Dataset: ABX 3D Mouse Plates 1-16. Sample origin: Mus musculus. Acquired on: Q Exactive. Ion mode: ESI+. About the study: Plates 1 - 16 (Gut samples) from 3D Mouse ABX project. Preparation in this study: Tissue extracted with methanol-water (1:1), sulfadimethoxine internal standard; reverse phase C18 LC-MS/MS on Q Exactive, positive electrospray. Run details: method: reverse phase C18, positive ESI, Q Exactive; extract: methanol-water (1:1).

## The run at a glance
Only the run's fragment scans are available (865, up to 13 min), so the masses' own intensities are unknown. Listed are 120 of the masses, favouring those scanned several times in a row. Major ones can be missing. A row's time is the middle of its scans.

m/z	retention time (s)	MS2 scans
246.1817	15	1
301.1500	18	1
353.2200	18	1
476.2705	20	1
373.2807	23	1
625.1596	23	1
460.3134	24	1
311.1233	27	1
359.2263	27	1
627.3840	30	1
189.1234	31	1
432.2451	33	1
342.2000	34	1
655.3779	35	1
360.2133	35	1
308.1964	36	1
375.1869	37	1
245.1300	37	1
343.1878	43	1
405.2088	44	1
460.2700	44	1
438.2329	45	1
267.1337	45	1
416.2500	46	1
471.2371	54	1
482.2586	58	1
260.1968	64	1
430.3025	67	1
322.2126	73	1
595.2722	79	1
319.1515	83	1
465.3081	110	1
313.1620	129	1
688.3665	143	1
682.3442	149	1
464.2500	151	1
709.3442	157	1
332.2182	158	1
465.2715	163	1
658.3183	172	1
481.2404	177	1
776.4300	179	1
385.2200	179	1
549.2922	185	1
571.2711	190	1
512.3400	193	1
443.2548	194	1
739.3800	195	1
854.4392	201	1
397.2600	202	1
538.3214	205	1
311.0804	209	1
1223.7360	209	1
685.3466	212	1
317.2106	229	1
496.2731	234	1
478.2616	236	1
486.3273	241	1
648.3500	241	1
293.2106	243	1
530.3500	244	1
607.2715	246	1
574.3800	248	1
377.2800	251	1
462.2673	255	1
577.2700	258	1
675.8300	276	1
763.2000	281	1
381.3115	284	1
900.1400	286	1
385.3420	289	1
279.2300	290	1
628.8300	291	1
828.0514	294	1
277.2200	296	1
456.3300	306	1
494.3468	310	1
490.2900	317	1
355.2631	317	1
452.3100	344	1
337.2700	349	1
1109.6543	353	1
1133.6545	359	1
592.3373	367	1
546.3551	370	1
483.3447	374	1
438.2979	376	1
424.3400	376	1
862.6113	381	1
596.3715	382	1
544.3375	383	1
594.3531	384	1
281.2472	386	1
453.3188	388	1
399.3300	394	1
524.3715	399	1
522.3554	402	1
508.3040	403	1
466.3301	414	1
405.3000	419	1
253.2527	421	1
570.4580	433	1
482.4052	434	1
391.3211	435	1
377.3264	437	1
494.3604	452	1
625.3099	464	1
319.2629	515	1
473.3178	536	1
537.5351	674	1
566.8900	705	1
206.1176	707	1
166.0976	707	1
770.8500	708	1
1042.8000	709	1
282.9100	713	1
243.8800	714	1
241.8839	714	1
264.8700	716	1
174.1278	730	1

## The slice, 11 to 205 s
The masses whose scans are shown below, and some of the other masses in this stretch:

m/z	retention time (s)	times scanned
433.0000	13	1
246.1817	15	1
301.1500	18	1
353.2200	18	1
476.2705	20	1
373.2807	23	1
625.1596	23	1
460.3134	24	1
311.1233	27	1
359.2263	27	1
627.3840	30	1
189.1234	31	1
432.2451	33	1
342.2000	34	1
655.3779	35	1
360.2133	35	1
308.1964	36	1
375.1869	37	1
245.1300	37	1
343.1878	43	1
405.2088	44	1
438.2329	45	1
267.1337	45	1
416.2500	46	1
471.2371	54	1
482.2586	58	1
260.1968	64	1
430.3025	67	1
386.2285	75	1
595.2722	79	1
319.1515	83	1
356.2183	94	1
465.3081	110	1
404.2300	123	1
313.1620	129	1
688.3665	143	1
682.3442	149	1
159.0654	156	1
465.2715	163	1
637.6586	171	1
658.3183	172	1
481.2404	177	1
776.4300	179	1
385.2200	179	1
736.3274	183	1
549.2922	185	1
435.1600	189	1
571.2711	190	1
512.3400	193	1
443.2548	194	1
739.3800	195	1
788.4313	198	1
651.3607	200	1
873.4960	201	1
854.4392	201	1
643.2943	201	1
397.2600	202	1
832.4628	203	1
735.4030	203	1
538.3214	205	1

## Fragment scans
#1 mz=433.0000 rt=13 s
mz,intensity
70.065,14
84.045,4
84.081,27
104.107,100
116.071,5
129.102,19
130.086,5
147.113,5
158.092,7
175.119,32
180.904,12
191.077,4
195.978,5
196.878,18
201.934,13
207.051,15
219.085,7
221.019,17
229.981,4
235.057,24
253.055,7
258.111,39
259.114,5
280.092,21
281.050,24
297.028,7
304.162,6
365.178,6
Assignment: By mass alone: 158.092 C6H12N3O2+, 130.086 C6H12NO2+, 116.071 C5H10NO2+, 104.107 C5H14NO+, 84.081 C5H10N+, 70.065 C4H8N+. Commonly read as 104.107 (choline), 84.081 (lysine or pipecolate immonium), though other structures fit. No formula scored well. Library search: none.

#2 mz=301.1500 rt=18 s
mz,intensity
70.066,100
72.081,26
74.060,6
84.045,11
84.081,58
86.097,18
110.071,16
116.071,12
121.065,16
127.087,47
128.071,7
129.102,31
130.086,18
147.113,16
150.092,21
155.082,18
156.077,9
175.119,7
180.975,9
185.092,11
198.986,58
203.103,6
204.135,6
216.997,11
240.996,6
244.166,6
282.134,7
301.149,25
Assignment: Ion formula probably C12H21N4O5+. This ion alone may not settle the call. Estimated probability 0.50.
Annotated peaks: 301.149 precursor; 204.135 C8H18N3O3+ (loss of C4H3NO2); 203.103 C8H15N2O4+ (loss of C4H6N2O); 185.092 C8H13N2O3+ (loss of C4H8N2O2); 175.119 C6H15N4O2+ (loss of C6H6O3); 156.077 C6H10N3O2+ (loss of C6H11NO3); 155.082 C7H11N2O2+ (loss of C5H10N2O3); 150.092 C9H12NO+ (loss of C3H9N3O4); 147.113 C6H15N2O2+ (loss of C6H6N2O3); 130.086 C6H12NO2+ (loss of C6H9N3O3); 128.071 C6H10NO2+ (loss of C6H11N3O3); 127.087 C6H11N2O+ (loss of C6H10N2O4); 121.065 C8H9O+ (loss of C4H12N4O4); 116.071 C5H10NO2+ (loss of C7H11N3O3); 110.071 C5H8N3+ (loss of C7H13NO5); 86.097 C5H12N+; 84.081 C5H10N+; 84.045 C4H6NO+; 74.060 C3H8NO+; 72.081 C4H10N+; 70.066 C4H8N+

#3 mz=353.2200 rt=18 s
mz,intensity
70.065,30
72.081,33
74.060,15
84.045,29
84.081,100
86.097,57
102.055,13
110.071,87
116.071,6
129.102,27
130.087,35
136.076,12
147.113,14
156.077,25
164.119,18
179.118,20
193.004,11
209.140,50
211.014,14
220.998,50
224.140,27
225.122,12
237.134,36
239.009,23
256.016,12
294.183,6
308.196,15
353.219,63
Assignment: By mass alone: 147.113 C6H15N2O2+, 136.076 C8H10NO+, 130.087 C6H12NO2+, 116.071 C5H10NO2+, 110.071 C5H8N3+, 102.055 C4H8NO2+, 86.097 C5H12N+, 84.081 C5H10N+, 84.045 C4H6NO+, 74.060 C3H8NO+, 72.081 C4H10N+, 70.065 C4H8N+. Commonly read as 110.071 (histidine immonium), 86.097 (leucine or isoleucine immonium), 84.081 (lysine or pipecolate immonium), though other structures fit. No formula scored well. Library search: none.

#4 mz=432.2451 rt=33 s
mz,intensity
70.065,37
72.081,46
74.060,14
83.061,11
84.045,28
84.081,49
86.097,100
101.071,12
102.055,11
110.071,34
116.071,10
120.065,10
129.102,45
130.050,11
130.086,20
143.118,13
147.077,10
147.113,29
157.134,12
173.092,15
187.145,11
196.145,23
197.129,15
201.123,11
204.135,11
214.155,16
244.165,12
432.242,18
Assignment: Level 3: related to the [M+H]+ ion of glutaminylleucyllysine, CC(C)CC(NC(=O)C(N)CCC(N)=O)C(=O)NC(CCCCN)C(=O)O, with +CO2 (+43.9898 Da). Formula C18H33N5O7, [M+H]+. The formula is firmer than the structure.
Annotated peaks: 432.242 precursor; 214.155 C10H20N3O2+; 197.129 C10H17N2O2+; 196.145 C10H18N3O+; 187.145 C9H19N2O2+; 173.092 C7H13N2O3+; 147.113 C6H15N2O2+; 147.077 C5H11N2O3+; 130.086 C6H12NO2+; 130.050 C5H8NO3+; 116.071 C5H10NO2+; 110.071 C5H8N3+; 102.055 C4H8NO2+; 101.071 C4H9N2O+; 86.097 C5H12N+; 84.081 C5H10N+; 84.045 C4H6NO+; 83.061 C4H7N2+; 74.060 C3H8NO+; 72.081 C4H10N+; 70.065 C4H8N+

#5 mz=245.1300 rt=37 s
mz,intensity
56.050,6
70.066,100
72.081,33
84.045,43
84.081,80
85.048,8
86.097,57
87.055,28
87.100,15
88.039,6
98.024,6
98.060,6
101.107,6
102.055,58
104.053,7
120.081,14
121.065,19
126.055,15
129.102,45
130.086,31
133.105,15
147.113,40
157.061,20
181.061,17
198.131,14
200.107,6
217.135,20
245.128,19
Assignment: Composition C14H17N2O2+; not identified further. Estimated probability 0.90.
Annotated peaks: 245.128 precursor; 200.107 C13H14NO+ (loss of CH3NO); 130.086 C6H12NO2+ (loss of C8H5N); 126.055 C6H8NO2+ (loss of C8H9N); 121.065 C8H9O+ (loss of C6H8N2O); 120.081 C8H10N+ (loss of C6H7NO2); 102.055 C4H8NO2+ (loss of C10H9N); 98.060 C5H8NO+ (loss of C9H9NO); 98.024 C4H4NO2+ (loss of C10H13N); 88.039 C3H6NO2+ (loss of C11H11N); 87.055 C3H7N2O+ (loss of C11H10O); 86.097 C5H12N+ (loss of C9H5NO2); 84.081 C5H10N+ (loss of C9H7NO2); 84.045 C4H6NO+ (loss of C10H11NO); 72.081 C4H10N+ (loss of C10H7NO2); 70.066 C4H8N+ (loss of C10H9NO2); 56.050 C3H6N+ (loss of C11H11NO2)

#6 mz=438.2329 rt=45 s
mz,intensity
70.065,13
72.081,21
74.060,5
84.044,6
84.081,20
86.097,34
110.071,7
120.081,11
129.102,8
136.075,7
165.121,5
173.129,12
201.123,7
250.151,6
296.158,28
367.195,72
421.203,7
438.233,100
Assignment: Ion formula probably C18H33N5NaO6+. A better scan would help confirm this. Estimated probability 0.73.
Annotated peaks: 438.233 precursor; 367.195 C15H28N4NaO5+ (loss of C3H5NO); 250.151 C8H20N5O4+ (loss of C10H13NaO2); 201.123 C9H17N2O3+; 173.129 C8H17N2O2+; 136.075 C8H10NO+; 120.081 C8H10N+; 110.071 C5H8N3+; 86.097 C5H12N+; 84.081 C5H10N+; 84.044 C4H6NO+; 74.060 C3H8NO+; 72.081 C4H10N+; 70.065 C4H8N+

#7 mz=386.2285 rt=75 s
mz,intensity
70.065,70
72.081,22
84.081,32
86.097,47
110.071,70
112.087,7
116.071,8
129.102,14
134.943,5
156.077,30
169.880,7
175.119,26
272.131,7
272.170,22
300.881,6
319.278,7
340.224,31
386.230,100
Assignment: Ion formula probably C18H32N3O6+. Estimated probability 0.74.
Annotated peaks: 386.230 precursor; 340.224 C17H30N3O4+ (loss of CH2O2); 156.077 C6H10N3O2+; 116.071 C5H10NO2+; 112.087 C5H10N3+; 110.071 C5H8N3+; 86.097 C5H12N+; 84.081 C5H10N+; 72.081 C4H10N+; 70.065 C4H8N+

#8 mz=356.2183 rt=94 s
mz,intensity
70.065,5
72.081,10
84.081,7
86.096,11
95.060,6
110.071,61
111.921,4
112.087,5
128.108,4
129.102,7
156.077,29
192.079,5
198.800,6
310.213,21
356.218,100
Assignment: Ion C17H30N3O5+, likely [M+H]+ of C17H29N3O5; structure open. Estimated probability 0.84. Likely class: Carboxylic acids and derivatives.
Annotated peaks: 356.218 precursor; 310.213 C16H28N3O3+ (loss of CH2O2); 156.077 C6H10N3O2+; 128.108 C7H14NO+; 112.087 C5H10N3+; 110.071 C5H8N3+; 95.060 C5H7N2+; 86.096 C5H12N+; 84.081 C5H10N+; 72.081 C4H10N+; 70.065 C4H8N+

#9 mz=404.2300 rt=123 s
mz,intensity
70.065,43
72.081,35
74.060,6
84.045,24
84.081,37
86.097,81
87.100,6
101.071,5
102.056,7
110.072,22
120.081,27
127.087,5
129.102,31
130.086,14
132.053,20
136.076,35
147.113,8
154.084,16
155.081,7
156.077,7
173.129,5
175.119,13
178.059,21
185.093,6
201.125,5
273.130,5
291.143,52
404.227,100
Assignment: By mass alone: 173.129 C8H17N2O2+, 156.077 C6H10N3O2+, 155.081 C7H11N2O2+, 147.113 C6H15N2O2+, 136.076 C8H10NO+, 130.086 C6H12NO2+, 127.087 C6H11N2O+, 120.081 C8H10N+, 110.072 C5H8N3+, 102.056 C4H8NO2+, 101.071 C4H9N2O+, 86.097 C5H12N+, 84.081 C5H10N+, 84.045 C4H6NO+, 74.060 C3H8NO+, 72.081 C4H10N+, 70.065 C4H8N+. Commonly read as 136.076 (tyrosine immonium), 120.081 (phenylalanine immonium), 110.072 (histidine immonium), though other structures fit. No formula scored well. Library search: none.

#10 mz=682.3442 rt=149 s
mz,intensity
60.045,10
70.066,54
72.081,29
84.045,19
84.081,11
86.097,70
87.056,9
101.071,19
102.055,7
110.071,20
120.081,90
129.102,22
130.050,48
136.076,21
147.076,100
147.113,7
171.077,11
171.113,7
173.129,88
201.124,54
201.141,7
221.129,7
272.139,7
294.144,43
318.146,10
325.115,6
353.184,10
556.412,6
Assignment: Ion C30H48N7O11+, likely [M+H]+ of C30H47N7O11; structure open. Estimated probability 0.92. Likely class: Polypeptides.
Annotated peaks: 272.139 C15H18N3O2+; 221.129 C12H17N2O2+; 201.124 C9H17N2O3+; 173.129 C8H17N2O2+; 171.113 C8H15N2O2+; 171.077 C7H11N2O3+; 147.113 C6H15N2O2+; 147.076 C5H11N2O3+; 136.076 C8H10NO+; 130.050 C5H8NO3+; 120.081 C8H10N+; 110.071 C5H8N3+; 102.055 C4H8NO2+; 101.071 C4H9N2O+; 87.056 C3H7N2O+; 86.097 C5H12N+; 84.081 C5H10N+; 84.045 C4H6NO+; 72.081 C4H10N+; 70.066 C4H8N+; 60.045 C2H6NO+

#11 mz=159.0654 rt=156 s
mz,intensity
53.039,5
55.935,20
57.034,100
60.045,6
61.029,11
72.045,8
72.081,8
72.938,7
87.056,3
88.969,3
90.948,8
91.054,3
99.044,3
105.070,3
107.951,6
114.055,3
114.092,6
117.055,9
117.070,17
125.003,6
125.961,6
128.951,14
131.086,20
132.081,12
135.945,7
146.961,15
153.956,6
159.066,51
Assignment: Composition C7H11O4+; not identified further. May be an in-source fragment. Estimated probability 0.94.
Annotated peaks: 159.066 precursor; 117.055 C5H9O3+ (loss of C2H2O); 61.029 C2H5O2+ (loss of C5H6O2); 57.034 C3H5O+ (loss of C4H6O3); 53.039 C4H5+ (loss of C3H6O4)

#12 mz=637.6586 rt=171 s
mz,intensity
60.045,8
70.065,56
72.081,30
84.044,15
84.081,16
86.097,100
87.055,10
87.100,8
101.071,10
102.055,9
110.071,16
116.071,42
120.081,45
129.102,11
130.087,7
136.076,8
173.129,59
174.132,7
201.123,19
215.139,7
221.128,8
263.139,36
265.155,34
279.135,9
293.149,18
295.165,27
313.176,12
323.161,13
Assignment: By mass alone: 173.129 C8H17N2O2+, 136.076 C8H10NO+, 130.087 C6H12NO2+, 120.081 C8H10N+, 116.071 C5H10NO2+, 110.071 C5H8N3+, 102.055 C4H8NO2+, 101.071 C4H9N2O+, 87.055 C3H7N2O+, 86.097 C5H12N+, 84.081 C5H10N+, 84.044 C4H6NO+, 72.081 C4H10N+, 70.065 C4H8N+, 60.045 C2H6NO+. Commonly read as 120.081 (phenylalanine immonium), 110.071 (histidine immonium), 86.097 (leucine or isoleucine immonium), though other structures fit. No formula scored well. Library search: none.

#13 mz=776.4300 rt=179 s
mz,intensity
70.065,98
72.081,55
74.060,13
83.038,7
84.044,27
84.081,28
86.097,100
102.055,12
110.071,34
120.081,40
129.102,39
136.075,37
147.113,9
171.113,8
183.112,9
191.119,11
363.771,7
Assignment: By mass alone: 171.113 C8H15N2O2+, 147.113 C6H15N2O2+, 120.081 C8H10N+, 110.071 C5H8N3+, 102.055 C4H8NO2+, 86.097 C5H12N+, 84.081 C5H10N+, 84.044 C4H6NO+, 74.060 C3H8NO+, 72.081 C4H10N+, 70.065 C4H8N+. Commonly read as 120.081 (phenylalanine immonium), 110.071 (histidine immonium), 86.097 (leucine or isoleucine immonium), though other structures fit. No formula scored well. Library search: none.

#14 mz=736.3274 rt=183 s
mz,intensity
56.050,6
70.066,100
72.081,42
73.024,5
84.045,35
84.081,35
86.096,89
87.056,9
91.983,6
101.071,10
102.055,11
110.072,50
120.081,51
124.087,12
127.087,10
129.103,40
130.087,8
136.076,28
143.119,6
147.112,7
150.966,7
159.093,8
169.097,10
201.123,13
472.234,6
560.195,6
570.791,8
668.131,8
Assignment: Ion C34H47N7NaO10+, likely [M+Na]+ of C34H47N7O10; structure open. Estimated probability 0.91. Likely class: Polypeptides. This ion alone may not settle the call.
Annotated peaks: 560.195 C23H31N5NaO10+ (loss of C11H16N2); 201.123 C9H17N2O3+; 169.097 C8H13N2O2+; 159.093 C10H11N2+; 147.112 C6H15N2O2+; 136.076 C8H10NO+; 130.087 C6H12NO2+; 127.087 C6H11N2O+; 124.087 C6H10N3+; 120.081 C8H10N+; 110.072 C5H8N3+; 102.055 C4H8NO2+; 101.071 C4H9N2O+; 87.056 C3H7N2O+; 86.096 C5H12N+; 84.081 C5H10N+; 84.045 C4H6NO+; 72.081 C4H10N+; 70.066 C4H8N+; 56.050 C3H6N+

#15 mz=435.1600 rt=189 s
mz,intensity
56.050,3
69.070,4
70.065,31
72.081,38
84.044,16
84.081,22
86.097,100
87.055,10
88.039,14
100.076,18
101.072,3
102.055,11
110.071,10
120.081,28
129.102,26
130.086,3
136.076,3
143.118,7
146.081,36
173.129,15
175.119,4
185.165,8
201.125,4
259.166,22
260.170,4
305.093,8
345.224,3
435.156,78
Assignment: Formula candidates: C17H27N2O11+ 0.73. Top candidate: [M+H]+ of C17H26N2O11. Assuming C17H27N2O11+: fragment formulas: 259.166 C12H23N2O4+, 185.165 C10H21N2O+, 173.129 C8H17N2O2+, 146.081 C6H12NO3+, 143.118 C7H15N2O+, 120.081 C8H10N+, 102.055 C4H8NO2+, 100.076 C5H10NO+, 88.039 C3H6NO2+, 87.055 C3H7N2O+, 86.097 C5H12N+, 84.081 C5H10N+, 84.044 C4H6NO+, 72.081 C4H10N+, 70.065 C4H8N+. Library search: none.

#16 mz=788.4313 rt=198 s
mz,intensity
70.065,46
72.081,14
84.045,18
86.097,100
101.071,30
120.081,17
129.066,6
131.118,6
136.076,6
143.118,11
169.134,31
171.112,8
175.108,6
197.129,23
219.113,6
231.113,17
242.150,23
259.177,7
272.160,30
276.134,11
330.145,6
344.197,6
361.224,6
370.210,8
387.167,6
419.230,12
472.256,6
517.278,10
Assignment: Ion C37H58N9O10+, likely [M+H]+ of C37H57N9O10; structure open. Estimated probability 0.80. Likely class: Polypeptides.
Annotated peaks: 344.197 C19H26N3O3+; 330.145 C17H20N3O4+; 276.134 C14H18N3O3+; 272.160 C12H22N3O4+; 259.177 C11H23N4O3+; 242.150 C11H20N3O3+; 231.113 C13H15N2O2+; 219.113 C12H15N2O2+; 197.129 C10H17N2O2+; 175.108 C7H15N2O3+; 171.112 C8H15N2O2+; 169.134 C9H17N2O+; 143.118 C7H15N2O+; 136.076 C8H10NO+; 131.118 C6H15N2O+; 129.066 C5H9N2O2+; 120.081 C8H10N+; 101.071 C4H9N2O+; 86.097 C5H12N+; 84.045 C4H6NO+; 72.081 C4H10N+; 70.065 C4H8N+

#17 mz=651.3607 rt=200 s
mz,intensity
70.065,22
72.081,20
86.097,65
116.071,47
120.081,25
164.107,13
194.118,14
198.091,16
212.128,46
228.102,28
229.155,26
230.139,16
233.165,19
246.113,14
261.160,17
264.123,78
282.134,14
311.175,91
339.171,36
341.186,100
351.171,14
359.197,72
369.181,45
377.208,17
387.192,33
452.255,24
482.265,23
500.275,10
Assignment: Ion formula probably C32H51N4O10+. Estimated probability 0.64.
Annotated peaks: 500.275 C27H38N3O6+ (loss of C5H13NO4); 482.265 C29H38O6+•; 452.255 C28H36O5+•; 387.192 C21H27N2O5+; 377.208 C20H29N2O5+; 369.181 C21H25N2O4+; 359.197 C20H27N2O4+; 351.171 C21H23N2O3+; 341.186 C20H25N2O3+; 339.171 C20H23N2O3+; 311.175 C19H23N2O2+; 282.134 C14H20NO5+; 264.123 C14H18NO4+; 261.160 C15H21N2O2+; 246.113 C14H16NO3+; 233.165 C14H21N2O+; 230.139 C11H20NO4+; 229.155 C11H21N2O3+; 228.102 C14H14NO2+; 212.128 C11H18NO3+; 198.091 C13H12NO+; 194.118 C11H16NO2+; 164.107 C10H14NO+; 120.081 C8H10N+; 116.071 C5H10NO2+; 86.097 C5H12N+; 72.081 C4H10N+; 70.065 C4H8N+

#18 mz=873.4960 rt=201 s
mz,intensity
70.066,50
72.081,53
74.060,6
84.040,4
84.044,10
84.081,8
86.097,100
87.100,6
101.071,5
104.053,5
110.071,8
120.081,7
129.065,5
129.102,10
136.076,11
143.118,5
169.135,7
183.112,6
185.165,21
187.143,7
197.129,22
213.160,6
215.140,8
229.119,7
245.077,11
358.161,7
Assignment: Ion formula probably C39H69N8O14+. Estimated probability 0.62.
Annotated peaks: 245.077 C9H13N2O6+; 215.140 C10H19N2O3+; 213.160 C11H21N2O2+; 197.129 C10H17N2O2+; 185.165 C10H21N2O+; 183.112 C9H15N2O2+; 143.118 C7H15N2O+; 136.076 C8H10NO+; 129.065 C5H9N2O2+; 120.081 C8H10N+; 110.071 C5H8N3+; 101.071 C4H9N2O+; 86.097 C5H12N+; 84.081 C5H10N+; 84.044 C4H6NO+; 74.060 C3H8NO+; 72.081 C4H10N+; 70.066 C4H8N+

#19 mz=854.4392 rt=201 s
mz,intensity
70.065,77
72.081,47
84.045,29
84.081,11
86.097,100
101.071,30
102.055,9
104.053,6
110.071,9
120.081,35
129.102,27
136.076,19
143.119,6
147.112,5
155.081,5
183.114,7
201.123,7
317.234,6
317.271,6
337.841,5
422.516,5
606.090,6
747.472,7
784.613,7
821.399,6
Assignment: Ion C39H61N9NaO11+, likely [M+Na]+ of C39H61N9O11; structure open. Estimated probability 0.75. Likely class: Polypeptides. This ion alone may not settle the call.
Annotated peaks: 317.271 C19H33N4+; 317.234 C18H29N4O+; 201.123 C9H17N2O3+; 155.081 C7H11N2O2+; 143.119 C7H15N2O+; 136.076 C8H10NO+; 120.081 C8H10N+; 110.071 C5H8N3+; 102.055 C4H8NO2+; 101.071 C4H9N2O+; 86.097 C5H12N+; 84.081 C5H10N+; 84.045 C4H6NO+; 72.081 C4H10N+; 70.065 C4H8N+

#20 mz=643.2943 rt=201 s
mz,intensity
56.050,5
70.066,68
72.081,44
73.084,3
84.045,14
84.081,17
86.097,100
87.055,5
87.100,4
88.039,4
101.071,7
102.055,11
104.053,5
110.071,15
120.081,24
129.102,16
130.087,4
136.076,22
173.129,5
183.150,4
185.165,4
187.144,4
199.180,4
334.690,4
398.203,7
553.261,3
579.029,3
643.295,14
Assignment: Ion C30H44N4NaO10+, likely [M+Na]+ of C30H44N4O10; structure open. This ion alone may not settle the call. Estimated probability 0.74.
Annotated peaks: 643.295 precursor; 398.203 C16H32NO10+; 187.144 C9H19N2O2+; 173.129 C8H17N2O2+; 136.076 C8H10NO+; 120.081 C8H10N+; 110.071 C5H8N3+; 102.055 C4H8NO2+; 101.071 C4H9N2O+; 88.039 C3H6NO2+; 87.055 C3H7N2O+; 86.097 C5H12N+; 84.081 C5H10N+; 84.045 C4H6NO+; 72.081 C4H10N+; 70.066 C4H8N+; 56.050 C3H6N+

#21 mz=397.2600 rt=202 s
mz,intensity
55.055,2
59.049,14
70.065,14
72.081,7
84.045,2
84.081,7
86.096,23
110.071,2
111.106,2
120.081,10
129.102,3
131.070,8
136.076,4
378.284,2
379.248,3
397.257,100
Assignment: Formula candidates: C23H33N4O2+ 0.72. Top candidate: [M+H]+ of C23H32N4O2. Assuming C23H33N4O2+: peaks explained: 136.076 C8H10NO+, 120.081 C8H10N+, 110.071 C5H8N3+, 86.096 C5H12N+, 84.081 C5H10N+, 84.045 C4H6NO+, 72.081 C4H10N+, 70.065 C4H8N+, 59.049 C3H7O+, 55.055 C4H7+. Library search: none.

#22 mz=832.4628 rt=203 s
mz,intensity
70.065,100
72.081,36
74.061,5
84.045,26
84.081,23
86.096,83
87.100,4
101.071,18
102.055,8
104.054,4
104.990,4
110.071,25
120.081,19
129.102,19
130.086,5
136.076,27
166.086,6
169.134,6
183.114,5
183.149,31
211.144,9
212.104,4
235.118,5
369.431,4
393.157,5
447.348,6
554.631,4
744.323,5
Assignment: By mass alone: 169.134 C9H17N2O+, 136.076 C8H10NO+, 120.081 C8H10N+, 110.071 C5H8N3+, 102.055 C4H8NO2+, 101.071 C4H9N2O+, 86.096 C5H12N+, 84.081 C5H10N+, 84.045 C4H6NO+, 74.061 C3H8NO+, 72.081 C4H10N+, 70.065 C4H8N+. Commonly read as 136.076 (tyrosine immonium), 120.081 (phenylalanine immonium), 110.071 (histidine immonium), though other structures fit. No formula scored well. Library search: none.

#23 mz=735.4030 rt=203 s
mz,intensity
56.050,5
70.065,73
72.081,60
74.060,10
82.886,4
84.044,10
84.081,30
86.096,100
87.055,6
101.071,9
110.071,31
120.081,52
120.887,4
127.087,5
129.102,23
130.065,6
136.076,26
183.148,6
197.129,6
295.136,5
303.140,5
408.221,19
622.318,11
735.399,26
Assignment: By mass alone: 136.076 C8H10NO+, 130.065 C9H8N+, 120.081 C8H10N+, 110.071 C5H8N3+, 101.071 C4H9N2O+, 87.055 C3H7N2O+, 86.096 C5H12N+, 84.081 C5H10N+, 84.044 C4H6NO+, 74.060 C3H8NO+, 72.081 C4H10N+, 70.065 C4H8N+. Commonly read as 136.076 (tyrosine immonium), 120.081 (phenylalanine immonium), 110.071 (histidine immonium), though other structures fit. No formula scored well. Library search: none.

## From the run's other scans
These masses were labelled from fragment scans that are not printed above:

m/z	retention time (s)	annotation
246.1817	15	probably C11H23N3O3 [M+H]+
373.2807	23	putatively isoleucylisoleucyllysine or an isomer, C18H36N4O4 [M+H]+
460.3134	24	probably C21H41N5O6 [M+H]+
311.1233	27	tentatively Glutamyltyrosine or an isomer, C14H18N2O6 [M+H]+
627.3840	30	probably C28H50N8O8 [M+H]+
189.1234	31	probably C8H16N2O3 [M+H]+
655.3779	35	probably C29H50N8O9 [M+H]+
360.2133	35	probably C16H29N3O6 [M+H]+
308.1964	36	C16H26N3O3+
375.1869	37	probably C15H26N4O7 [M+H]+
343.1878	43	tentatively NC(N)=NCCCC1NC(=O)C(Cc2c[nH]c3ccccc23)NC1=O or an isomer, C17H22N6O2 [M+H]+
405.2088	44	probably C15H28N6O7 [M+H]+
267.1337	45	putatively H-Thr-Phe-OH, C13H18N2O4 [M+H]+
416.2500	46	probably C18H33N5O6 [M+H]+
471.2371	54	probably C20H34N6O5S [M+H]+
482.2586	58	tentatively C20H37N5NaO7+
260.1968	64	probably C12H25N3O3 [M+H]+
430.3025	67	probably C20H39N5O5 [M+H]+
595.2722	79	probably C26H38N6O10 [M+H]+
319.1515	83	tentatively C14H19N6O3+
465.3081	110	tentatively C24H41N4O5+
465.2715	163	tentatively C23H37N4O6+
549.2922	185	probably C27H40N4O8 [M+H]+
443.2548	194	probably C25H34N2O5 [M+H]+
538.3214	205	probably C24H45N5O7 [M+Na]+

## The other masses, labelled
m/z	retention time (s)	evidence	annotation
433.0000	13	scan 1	not assigned
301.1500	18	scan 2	tentatively C12H21N4O5+
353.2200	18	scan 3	not assigned
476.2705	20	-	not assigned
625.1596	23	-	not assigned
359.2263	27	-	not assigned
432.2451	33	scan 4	probably C18H33N5O7 [M+H]+
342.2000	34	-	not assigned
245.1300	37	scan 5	C14H17N2O2+
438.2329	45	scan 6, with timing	probably [M+Na]+ of the molecule that gives 416.2500 (C18H33N5O6)
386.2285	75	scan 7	tentatively C18H32N3O6+
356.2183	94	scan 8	probably C17H29N3O5 [M+H]+
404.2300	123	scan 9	not assigned
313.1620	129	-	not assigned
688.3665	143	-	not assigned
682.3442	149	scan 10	probably C30H47N7O11 [M+H]+
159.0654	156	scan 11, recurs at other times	C7H11O4+ (perhaps background, or a peak's tail)
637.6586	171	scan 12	not assigned
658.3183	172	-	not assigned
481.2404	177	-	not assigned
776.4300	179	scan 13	not assigned
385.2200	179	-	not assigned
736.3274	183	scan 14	probably C34H47N7O10 [M+Na]+
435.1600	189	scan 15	not assigned
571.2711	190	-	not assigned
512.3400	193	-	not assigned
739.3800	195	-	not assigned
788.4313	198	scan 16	probably C37H57N9O10 [M+H]+
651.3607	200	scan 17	tentatively C32H51N4O10+
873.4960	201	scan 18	tentatively C39H69N8O14+
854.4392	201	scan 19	probably C39H61N9O11 [M+Na]+
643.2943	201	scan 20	probably C30H44N4O10 [M+Na]+
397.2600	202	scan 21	not assigned
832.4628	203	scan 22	not assigned
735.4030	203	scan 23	not assigned

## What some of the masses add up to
- At 46 s, 2 masses probably come from one molecule, C18H33N5O6: 416.2500 [M+H]+ and 438.2329 [M+Na]+.